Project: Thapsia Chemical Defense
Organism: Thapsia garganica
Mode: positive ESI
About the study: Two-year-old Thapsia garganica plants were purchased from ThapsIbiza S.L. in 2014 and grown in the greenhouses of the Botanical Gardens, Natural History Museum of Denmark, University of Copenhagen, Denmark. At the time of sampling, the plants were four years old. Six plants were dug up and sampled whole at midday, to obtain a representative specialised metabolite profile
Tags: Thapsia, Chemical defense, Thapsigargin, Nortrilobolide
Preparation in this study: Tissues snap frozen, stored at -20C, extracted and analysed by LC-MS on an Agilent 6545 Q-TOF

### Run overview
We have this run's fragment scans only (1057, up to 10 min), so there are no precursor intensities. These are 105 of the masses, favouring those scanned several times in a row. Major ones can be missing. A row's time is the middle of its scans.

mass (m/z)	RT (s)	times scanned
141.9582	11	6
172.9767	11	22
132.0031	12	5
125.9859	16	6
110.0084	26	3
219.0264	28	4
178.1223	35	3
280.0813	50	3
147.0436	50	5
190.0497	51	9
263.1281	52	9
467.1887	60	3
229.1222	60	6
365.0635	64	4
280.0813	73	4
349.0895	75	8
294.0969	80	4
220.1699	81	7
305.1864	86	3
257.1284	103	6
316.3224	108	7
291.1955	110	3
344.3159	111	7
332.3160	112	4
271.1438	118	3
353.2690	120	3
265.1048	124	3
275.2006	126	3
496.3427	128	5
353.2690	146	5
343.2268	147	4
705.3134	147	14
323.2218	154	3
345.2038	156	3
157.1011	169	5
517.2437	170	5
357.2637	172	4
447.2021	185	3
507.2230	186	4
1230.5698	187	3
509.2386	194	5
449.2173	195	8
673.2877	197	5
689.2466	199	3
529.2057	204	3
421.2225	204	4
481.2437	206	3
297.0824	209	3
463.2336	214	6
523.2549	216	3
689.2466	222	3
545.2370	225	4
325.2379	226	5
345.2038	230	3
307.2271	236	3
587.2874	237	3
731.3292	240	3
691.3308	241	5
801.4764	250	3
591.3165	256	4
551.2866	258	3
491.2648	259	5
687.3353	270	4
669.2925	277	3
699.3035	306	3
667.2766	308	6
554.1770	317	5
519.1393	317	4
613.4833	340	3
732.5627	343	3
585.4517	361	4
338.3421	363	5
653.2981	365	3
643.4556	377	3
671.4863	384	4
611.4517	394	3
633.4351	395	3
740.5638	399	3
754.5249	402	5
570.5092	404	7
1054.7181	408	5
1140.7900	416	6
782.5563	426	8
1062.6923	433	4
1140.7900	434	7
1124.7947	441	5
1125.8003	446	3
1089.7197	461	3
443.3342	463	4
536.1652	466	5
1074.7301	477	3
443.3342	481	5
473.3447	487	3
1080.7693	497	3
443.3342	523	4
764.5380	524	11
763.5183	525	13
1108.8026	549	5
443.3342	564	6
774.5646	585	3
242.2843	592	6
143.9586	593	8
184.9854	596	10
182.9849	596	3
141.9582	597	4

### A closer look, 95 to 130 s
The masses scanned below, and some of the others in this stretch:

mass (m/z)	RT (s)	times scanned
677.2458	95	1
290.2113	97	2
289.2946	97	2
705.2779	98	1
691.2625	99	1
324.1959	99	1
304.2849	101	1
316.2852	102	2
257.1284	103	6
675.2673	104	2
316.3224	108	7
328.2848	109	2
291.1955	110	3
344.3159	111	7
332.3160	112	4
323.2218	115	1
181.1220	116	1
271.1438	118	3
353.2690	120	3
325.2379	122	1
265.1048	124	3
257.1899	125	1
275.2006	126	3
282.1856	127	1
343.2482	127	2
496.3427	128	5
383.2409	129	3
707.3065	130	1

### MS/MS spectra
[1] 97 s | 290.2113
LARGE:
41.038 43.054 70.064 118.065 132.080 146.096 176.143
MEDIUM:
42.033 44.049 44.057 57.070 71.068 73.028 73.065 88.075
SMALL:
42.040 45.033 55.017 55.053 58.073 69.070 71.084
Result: Tentative composition C18H28NO2+.
Annotated peaks:
- 41.038 C3H5+
- 42.033 C2H4N+
- 43.054 C3H7+
- 44.049 C2H6N+
- 45.033 C2H5O+
- 55.017 C3H3O+
- 55.053 C4H7+
- 57.070 C4H9+
- 69.070 C5H9+
- 70.064 C4H8N+
- 71.084 C5H11+
- 73.028 C3H5O2+
- 73.065 C4H9O+
- 88.075 C4H10NO+
- 118.065 C8H8N+
- 132.080 C9H10N+
- 146.096 C10H12N+
- 176.143 C12H18N+

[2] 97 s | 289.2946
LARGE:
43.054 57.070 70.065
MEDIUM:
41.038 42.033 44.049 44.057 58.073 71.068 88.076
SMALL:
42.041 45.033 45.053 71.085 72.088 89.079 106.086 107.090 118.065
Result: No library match. No confident formula. Small ions: 88.076 C4H10NO+, 71.085 C5H11+, 70.065 C4H8N+, 57.070 C4H9+, 45.033 C2H5O+, 44.049 C2H6N+, 43.054 C3H7+, 42.033 C2H4N+, 41.038 C3H5+. Commonly read as 70.065 (proline immonium), though other structures fit.

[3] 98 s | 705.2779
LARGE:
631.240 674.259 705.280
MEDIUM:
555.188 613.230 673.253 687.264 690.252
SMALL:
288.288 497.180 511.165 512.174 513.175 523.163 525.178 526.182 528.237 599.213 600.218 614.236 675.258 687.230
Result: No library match. Candidate ion formulas, none certain: C41H41N2O9+, score 0.11. Neutral losses: H2O to 687.264, CH4O to 673.253.

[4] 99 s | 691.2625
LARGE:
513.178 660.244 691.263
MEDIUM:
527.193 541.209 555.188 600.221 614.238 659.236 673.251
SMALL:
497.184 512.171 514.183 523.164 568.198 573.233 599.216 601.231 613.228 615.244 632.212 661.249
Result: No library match. Candidate ion formulas, none certain: C34H43O15+, score 0.69. If right, neutral C34H42O15, [M+H]+. Assuming C34H43O15+: assigned product ions: 673.251 C34H41O14+, 659.236 C33H39O14+, 613.228 C32H37O12+, 601.231 C31H37O12+, 573.233 C30H37O11+, 555.188 C29H31O11+, 523.164 C21H31O15+, 513.178 C20H33O15+, 497.184 C20H33O14+. Neutral losses: H2O to 673.251, CH4O to 659.236.

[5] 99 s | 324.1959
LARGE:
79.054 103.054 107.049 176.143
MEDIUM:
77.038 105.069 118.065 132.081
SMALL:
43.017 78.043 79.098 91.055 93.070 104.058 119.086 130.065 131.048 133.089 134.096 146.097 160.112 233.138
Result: Ion formula C21H26NO2+; adduct and structure open.
Annotated peaks:
- 43.017 C2H3O+
- 77.038 C6H5+
- 79.054 C6H7+
- 91.055 C7H7+
- 93.070 C7H9+
- 103.054 C8H7+
- 105.069 C8H9+
- 107.049 C7H7O+
- 118.065 C8H8N+
- 130.065 C9H8N+
- 131.048 C9H7O+
- 132.081 C9H10N+
- 160.112 C11H14N+
- 176.143 C12H18N+

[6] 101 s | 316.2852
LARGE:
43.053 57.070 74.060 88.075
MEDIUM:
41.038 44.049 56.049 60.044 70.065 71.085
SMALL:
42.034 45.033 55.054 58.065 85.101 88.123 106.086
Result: Likely formula C18H37NO3 ([M+H]+, ion C18H38NO3+).
Annotated peaks:
- 41.038 C3H5+
- 43.053 C3H7+
- 44.049 C2H6N+
- 45.033 C2H5O+
- 56.049 C3H6N+
- 57.070 C4H9+
- 60.044 C2H6NO+
- 70.065 C4H8N+
- 71.085 C5H11+
- 74.060 C3H8NO+
- 88.075 C4H10NO+
- 106.086 C4H12NO2+

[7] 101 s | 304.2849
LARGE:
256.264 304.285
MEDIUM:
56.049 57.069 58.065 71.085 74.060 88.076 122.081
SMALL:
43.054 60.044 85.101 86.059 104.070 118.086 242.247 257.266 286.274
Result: [M+H]+ of C17H37NO3; a weak lead is N,N-bis(2-hydroxyethyl)tridecan-1-amine oxide, CCCCCCCCCCCCC[N+]([O-])(CCO)CCO or something close to it. Likely class: Organonitrogen compounds.
Annotated peaks:
- 56.049 C3H6N+
- 57.069 C4H9+
- 58.065 C3H8N+
- 60.044 C2H6NO+
- 71.085 C5H11+
- 74.060 C3H8NO+
- 85.101 C6H13+
- 86.059 C4H8NO+
- 88.076 C4H10NO+
- 118.086 C5H12NO2+
- 122.081 C4H12NO3+
- 256.264 C16H34NO+
- 286.274 C17H36NO2+
- 304.285 precursor

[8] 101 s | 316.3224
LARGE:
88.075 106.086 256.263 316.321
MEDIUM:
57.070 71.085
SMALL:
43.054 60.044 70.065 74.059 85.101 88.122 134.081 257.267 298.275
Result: Likely formula C19H41NO2 ([M+H]+, ion C19H42NO2+). Likely class: Organonitrogen compounds.
Annotated peaks:
- 43.054 C3H7+
- 57.070 C4H9+
- 60.044 C2H6NO+
- 70.065 C4H8N+
- 71.085 C5H11+
- 74.059 C3H8NO+
- 85.101 C6H13+
- 88.075 C4H10NO+
- 106.086 C4H12NO2+
- 256.263 C16H34NO+
- 316.321 precursor

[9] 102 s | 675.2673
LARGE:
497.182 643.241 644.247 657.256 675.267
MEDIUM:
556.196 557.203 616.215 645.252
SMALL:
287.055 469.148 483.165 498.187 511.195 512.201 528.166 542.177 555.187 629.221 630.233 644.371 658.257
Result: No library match. Candidate ion formulas, none certain: C34H43O14+, score 0.56. If right, neutral C34H42O14, [M+H]+. Assuming C34H43O14+: assigned product ions: 657.256 C34H41O13+, 643.241 C33H39O13+, 629.221 C32H37O13+, 557.203 C29H33O11+, 511.195 C28H31O9+, 483.165 C26H27O9+, 287.055 C15H11O6+. Neutral losses: H2O to 657.256, CH4O to 643.241.

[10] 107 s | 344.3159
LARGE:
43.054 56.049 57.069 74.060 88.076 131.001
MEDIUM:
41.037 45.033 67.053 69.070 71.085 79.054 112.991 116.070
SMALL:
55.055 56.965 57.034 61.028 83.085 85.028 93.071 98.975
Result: Likely formula C20H41NO3 ([M+H]+, ion C20H42NO3+).
Annotated peaks:
- 41.037 C3H5+
- 43.054 C3H7+
- 45.033 C2H5O+
- 55.055 C4H7+
- 56.049 C3H6N+
- 57.034 C3H5O+
- 57.069 C4H9+
- 61.028 C2H5O2+
- 67.053 C5H7+
- 69.070 C5H9+
- 71.085 C5H11+
- 74.060 C3H8NO+
- 79.054 C6H7+
- 83.085 C6H11+
- 85.028 C4H5O2+
- 88.076 C4H10NO+
- 116.070 C5H10NO2+

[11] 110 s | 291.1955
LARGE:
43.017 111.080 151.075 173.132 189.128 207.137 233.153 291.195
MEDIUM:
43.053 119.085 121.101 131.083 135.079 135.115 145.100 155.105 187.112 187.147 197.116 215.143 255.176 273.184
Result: Ion formula C18H27O3+; adduct and structure open.
Annotated peaks:
- 43.017 C2H3O+
- 43.053 C3H7+
- 111.080 C7H11O+
- 119.085 C9H11+
- 121.101 C9H13+
- 135.079 C9H11O+
- 135.115 C10H15+
- 145.100 C11H13+
- 151.075 C9H11O2+
- 155.105 C9H15O2+
- 173.132 C13H17+
- 187.112 C13H15O+
- 187.147 C14H19+
- 189.128 C13H17O+
- 197.116 C11H17O3+
- 207.137 C13H19O2+
- 215.143 C15H19O+
- 233.153 C15H21O2+
- 255.176 C18H23O+
- 273.184 C18H25O2+
- 291.195 precursor

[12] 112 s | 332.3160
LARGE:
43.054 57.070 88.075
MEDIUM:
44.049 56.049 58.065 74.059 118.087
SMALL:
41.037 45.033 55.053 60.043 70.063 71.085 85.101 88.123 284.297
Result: Likely formula C19H41NO3 ([M+H]+, ion C19H42NO3+). Likely class: Organonitrogen compounds.
Annotated peaks:
- 41.037 C3H5+
- 43.054 C3H7+
- 44.049 C2H6N+
- 55.053 C4H7+
- 56.049 C3H6N+
- 57.070 C4H9+
- 58.065 C3H8N+
- 71.085 C5H11+
- 74.059 C3H8NO+
- 88.075 C4H10NO+
- 118.087 C5H12NO2+
Ranked candidates for C19H41NO3 [M+H]+:
- 0.16 CCCCCCCCCCCCCCC[N+]([O-])(CCO)CCO (in silico)
- 0.84 other

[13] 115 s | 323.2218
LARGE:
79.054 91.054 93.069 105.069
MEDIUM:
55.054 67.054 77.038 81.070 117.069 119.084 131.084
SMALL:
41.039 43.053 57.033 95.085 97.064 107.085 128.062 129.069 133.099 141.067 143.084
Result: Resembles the [M+H]+ spectrum of Oxandrolone (CC12COC(=O)CC1CCC1C2CCC2(C)C1CCC2(C)O, m/z 307.2268); the precursor differs by +O. (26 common, 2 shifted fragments) Ion C19H31O4+, neutral C19H30O4. Most simply an extra oxygen (hydroxylated or oxidized form), position undetermined. Treat the relationship as a lead only.
Annotated peaks:
- 55.054 C4H7+
- 67.054 C5H7+
- 77.038 C6H5+
- 79.054 C6H7+
- 81.070 C6H9+
- 91.054 C7H7+
- 93.069 C7H9+
- 95.085 C7H11+
- 97.064 C6H9O+
- 105.069 C8H9+
- 107.085 C8H11+
- 117.069 C9H9+
- 119.084 C9H11+
- 129.069 C10H9+
- 143.084 C11H11+

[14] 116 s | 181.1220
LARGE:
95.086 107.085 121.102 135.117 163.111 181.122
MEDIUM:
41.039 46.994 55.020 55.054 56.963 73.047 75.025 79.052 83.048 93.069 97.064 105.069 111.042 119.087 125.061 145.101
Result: Likely Dihydroactinidiolide, CC1(C)CCCC2(C)OC(=O)C=C12 (C11H16O2, [M+H]+).
Annotated peaks:
- 41.039 C3H5+
- 55.054 C4H7+
- 83.048 C5H7O+
- 93.069 C7H9+
- 95.086 C7H11+
- 97.064 C6H9O+
- 105.069 C8H9+
- 107.085 C8H11+
- 121.102 C9H13+
- 135.117 C10H15+
- 145.101 C11H13+
- 163.111 C11H15O+
- 181.122 precursor
Ranked candidates for C11H16O2 [M+H]+:
- 0.78 Dihydroactinidiolide, CC1(C)CCCC2(C)OC(=O)C=C12
- 0.10 4-(4-methylpent-3-enyl)-2,3-dihydropyran-6-one, CC(C)=CCCC1=CC(=O)OCC1
- 0.12 other

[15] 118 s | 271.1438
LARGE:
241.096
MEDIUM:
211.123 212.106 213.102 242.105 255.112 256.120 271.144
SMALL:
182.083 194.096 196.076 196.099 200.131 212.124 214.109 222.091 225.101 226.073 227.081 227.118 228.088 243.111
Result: Likely formula C16H18N2O2 ([M+H]+, ion C16H19N2O2+).
Annotated peaks:
- 194.096 C14H12N+
- 196.076 C13H10NO+
- 211.123 C14H15N2+
- 212.106 C14H14NO+
- 213.102 C13H13N2O+
- 222.091 C15H12NO+
- 225.101 C14H13N2O+
- 227.081 C13H11N2O2+
- 227.118 C14H15N2O+
- 241.096 C14H13N2O2+
- 242.105 C14H14N2O2+•
- 243.111 C14H15N2O2+
- 255.112 C15H15N2O2+
- 256.120 C15H16N2O2+•
- 271.144 precursor

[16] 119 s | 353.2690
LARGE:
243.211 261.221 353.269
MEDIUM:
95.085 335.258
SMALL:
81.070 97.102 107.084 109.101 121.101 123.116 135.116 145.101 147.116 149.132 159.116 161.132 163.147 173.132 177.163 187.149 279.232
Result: Tentatively the lipid MG 18:3 (C21H36O4, [M+H]+).
Annotated peaks:
- 81.070 C6H9+
- 95.085 C7H11+
- 97.102 C7H13+
- 109.101 C8H13+
- 121.101 C9H13+
- 123.116 C9H15+
- 135.116 C10H15+
- 147.116 C11H15+
- 149.132 C11H17+
- 159.116 C12H15+
- 161.132 C12H17+
- 163.147 C12H19+
- 173.132 C13H17+
- 177.163 C13H21+
- 243.211 C18H27+
- 261.221 C18H29O+
- 279.232 C18H31O2+
- 335.258 C21H35O3+
- 353.269 precursor

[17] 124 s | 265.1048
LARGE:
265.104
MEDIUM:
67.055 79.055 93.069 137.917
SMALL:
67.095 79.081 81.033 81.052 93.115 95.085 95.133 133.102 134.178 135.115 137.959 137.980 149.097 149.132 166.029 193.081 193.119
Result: Tentative composition C12H18NaO5+.
Annotated peaks:
- 67.055 C5H7+
- 81.033 C5H5O+
- 93.069 C7H9+
- 95.085 C7H11+
- 133.102 C10H13+
- 265.104 precursor

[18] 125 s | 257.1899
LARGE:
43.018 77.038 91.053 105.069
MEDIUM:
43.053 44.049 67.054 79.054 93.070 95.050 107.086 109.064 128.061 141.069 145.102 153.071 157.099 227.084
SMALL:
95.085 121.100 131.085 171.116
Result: Tentative composition C18H25O+.
Annotated peaks:
- 43.018 C2H3O+
- 43.053 C3H7+
- 67.054 C5H7+
- 77.038 C6H5+
- 79.054 C6H7+
- 91.053 C7H7+
- 93.070 C7H9+
- 95.050 C6H7O+
- 95.085 C7H11+
- 105.069 C8H9+
- 107.086 C8H11+
- 109.064 C7H9O+
- 121.100 C9H13+
- 128.061 C10H8+•
- 131.085 C10H11+
- 141.069 C11H9+
- 145.102 C11H13+
- 171.116 C13H15+
Ranked candidates for C18H26O2 [M+H-H2O]+:
- 0.22 Nandrolone, CC12CCC3C4CCC(=O)C=C4CCC3C1CCC2O
- 0.78 other

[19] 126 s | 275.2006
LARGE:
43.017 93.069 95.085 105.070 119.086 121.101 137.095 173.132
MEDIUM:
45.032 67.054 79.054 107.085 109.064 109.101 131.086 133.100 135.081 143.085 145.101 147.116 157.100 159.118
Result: Likely formula C18H26O2 ([M+H]+, ion C18H27O2+).
Annotated peaks:
- 43.017 C2H3O+
- 45.032 C2H5O+
- 67.054 C5H7+
- 79.054 C6H7+
- 93.069 C7H9+
- 95.085 C7H11+
- 105.070 C8H9+
- 107.085 C8H11+
- 109.064 C7H9O+
- 109.101 C8H13+
- 119.086 C9H11+
- 121.101 C9H13+
- 131.086 C10H11+
- 133.100 C10H13+
- 135.081 C9H11O+
- 137.095 C9H13O+
- 143.085 C11H11+
- 145.101 C11H13+
- 147.116 C11H15+
- 157.100 C12H13+
- 173.132 C13H17+
Ranked candidates for C18H26O2 [M+H]+:
- 0.15 CC(=O)C=CC=C(C)C=CC12OC1(C)CCCC2(C)C
- 0.05 CC(=O)CCC=C(C)C=CC1=C(C)C(=O)CCC1(C)C
- 0.80 other

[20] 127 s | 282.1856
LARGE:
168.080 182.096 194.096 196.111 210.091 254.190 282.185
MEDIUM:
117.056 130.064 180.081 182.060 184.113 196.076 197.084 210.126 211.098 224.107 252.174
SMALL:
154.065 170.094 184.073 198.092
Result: Likely formula C19H23NO ([M+H]+, ion C19H24NO+).
Annotated peaks:
- 117.056 C8H7N+•
- 130.064 C9H8N+
- 154.065 C11H8N+
- 168.080 C12H10N+
- 180.081 C13H10N+
- 182.060 C12H8NO+
- 182.096 C13H12N+
- 184.113 C13H14N+
- 194.096 C14H12N+
- 196.076 C13H10NO+
- 196.111 C14H14N+
- 197.084 C13H11NO+•
- 198.092 C13H12NO+
- 210.091 C14H12NO+
- 210.126 C15H16N+
- 211.098 C14H13NO+•
- 224.107 C15H14NO+
- 252.174 C18H22N+
- 254.190 C18H24N+
- 282.185 precursor

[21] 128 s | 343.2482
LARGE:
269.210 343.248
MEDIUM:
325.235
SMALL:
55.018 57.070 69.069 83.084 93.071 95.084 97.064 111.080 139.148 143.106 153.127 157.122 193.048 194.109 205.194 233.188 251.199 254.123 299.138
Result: Tentative composition C19H35O5+.
Annotated peaks:
- 55.018 C3H3O+
- 57.070 C4H9+
- 69.069 C5H9+
- 83.084 C6H11+
- 95.084 C7H11+
- 97.064 C6H9O+
- 111.080 C7H11O+
- 139.148 C10H19+
- 143.106 C8H15O2+
- 153.127 C10H17O+
- 157.122 C9H17O2+
- 205.194 C15H25+
- 233.188 C16H25O+
- 251.199 C16H27O2+
- 269.210 C16H29O3+
- 325.235 C19H33O4+
- 343.248 precursor
Ranked candidates for C19H34O5 [M+H]+:
- 0.31 2-(hydroxymethyl)-1,4-dioxacycloicosane-5,20-dione, O=C1CCCCCCCCCCCCCCC(=O)OC(CO)CO1
- 0.06 3-hydroxy-1,5-dioxacyclohenicosane-6,21-dione, O=C1CCCCCCCCCCCCCCC(=O)OCC(O)CO1
- 0.03 CCOC(=O)C(C)(C)CCCCCC(=O)CCCC(C)(C)C(=O)O (in silico)
- 0.60 other

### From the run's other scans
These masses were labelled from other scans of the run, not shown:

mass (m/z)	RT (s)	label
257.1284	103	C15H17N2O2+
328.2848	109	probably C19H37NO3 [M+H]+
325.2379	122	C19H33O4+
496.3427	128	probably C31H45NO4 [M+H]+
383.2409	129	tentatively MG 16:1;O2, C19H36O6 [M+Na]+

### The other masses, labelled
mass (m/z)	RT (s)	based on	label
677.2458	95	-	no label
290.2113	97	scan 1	tentatively C18H28NO2+
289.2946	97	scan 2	no label
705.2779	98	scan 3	no label
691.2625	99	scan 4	no label
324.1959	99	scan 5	C21H26NO2+
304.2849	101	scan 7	tentatively N,N-bis(2-hydroxyethyl)tridecan-1-amine oxide or an isomer, C17H37NO3 [M+H]+, usually a lab contaminant
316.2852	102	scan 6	probably C18H37NO3 [M+H]+
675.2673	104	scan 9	no label
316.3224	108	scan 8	probably C19H41NO2 [M+H]+
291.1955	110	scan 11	C18H27O3+
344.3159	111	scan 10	probably C20H41NO3 [M+H]+
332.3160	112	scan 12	probably C19H41NO3 [M+H]+
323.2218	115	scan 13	probably C19H30O4 [M+H]+
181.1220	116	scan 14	likely Dihydroactinidiolide, C11H16O2 [M+H]+
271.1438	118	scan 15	probably C16H18N2O2 [M+H]+
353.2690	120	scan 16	tentatively MG 18:3, C21H36O4 [M+H]+
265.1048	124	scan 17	tentatively C12H18NaO5+
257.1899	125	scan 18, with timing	probably [M+H-H2O]+ of the molecule that gives 275.2006 (C18H26O2)
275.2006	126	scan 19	probably C18H26O2 [M+H]+
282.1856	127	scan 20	probably C19H23NO [M+H]+
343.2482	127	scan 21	tentatively C19H35O5+
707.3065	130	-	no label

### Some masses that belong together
- At 126 s, 2 masses probably come from one molecule, C18H26O2: 275.2006 [M+H]+ and 257.1899 [M+H-H2O]+.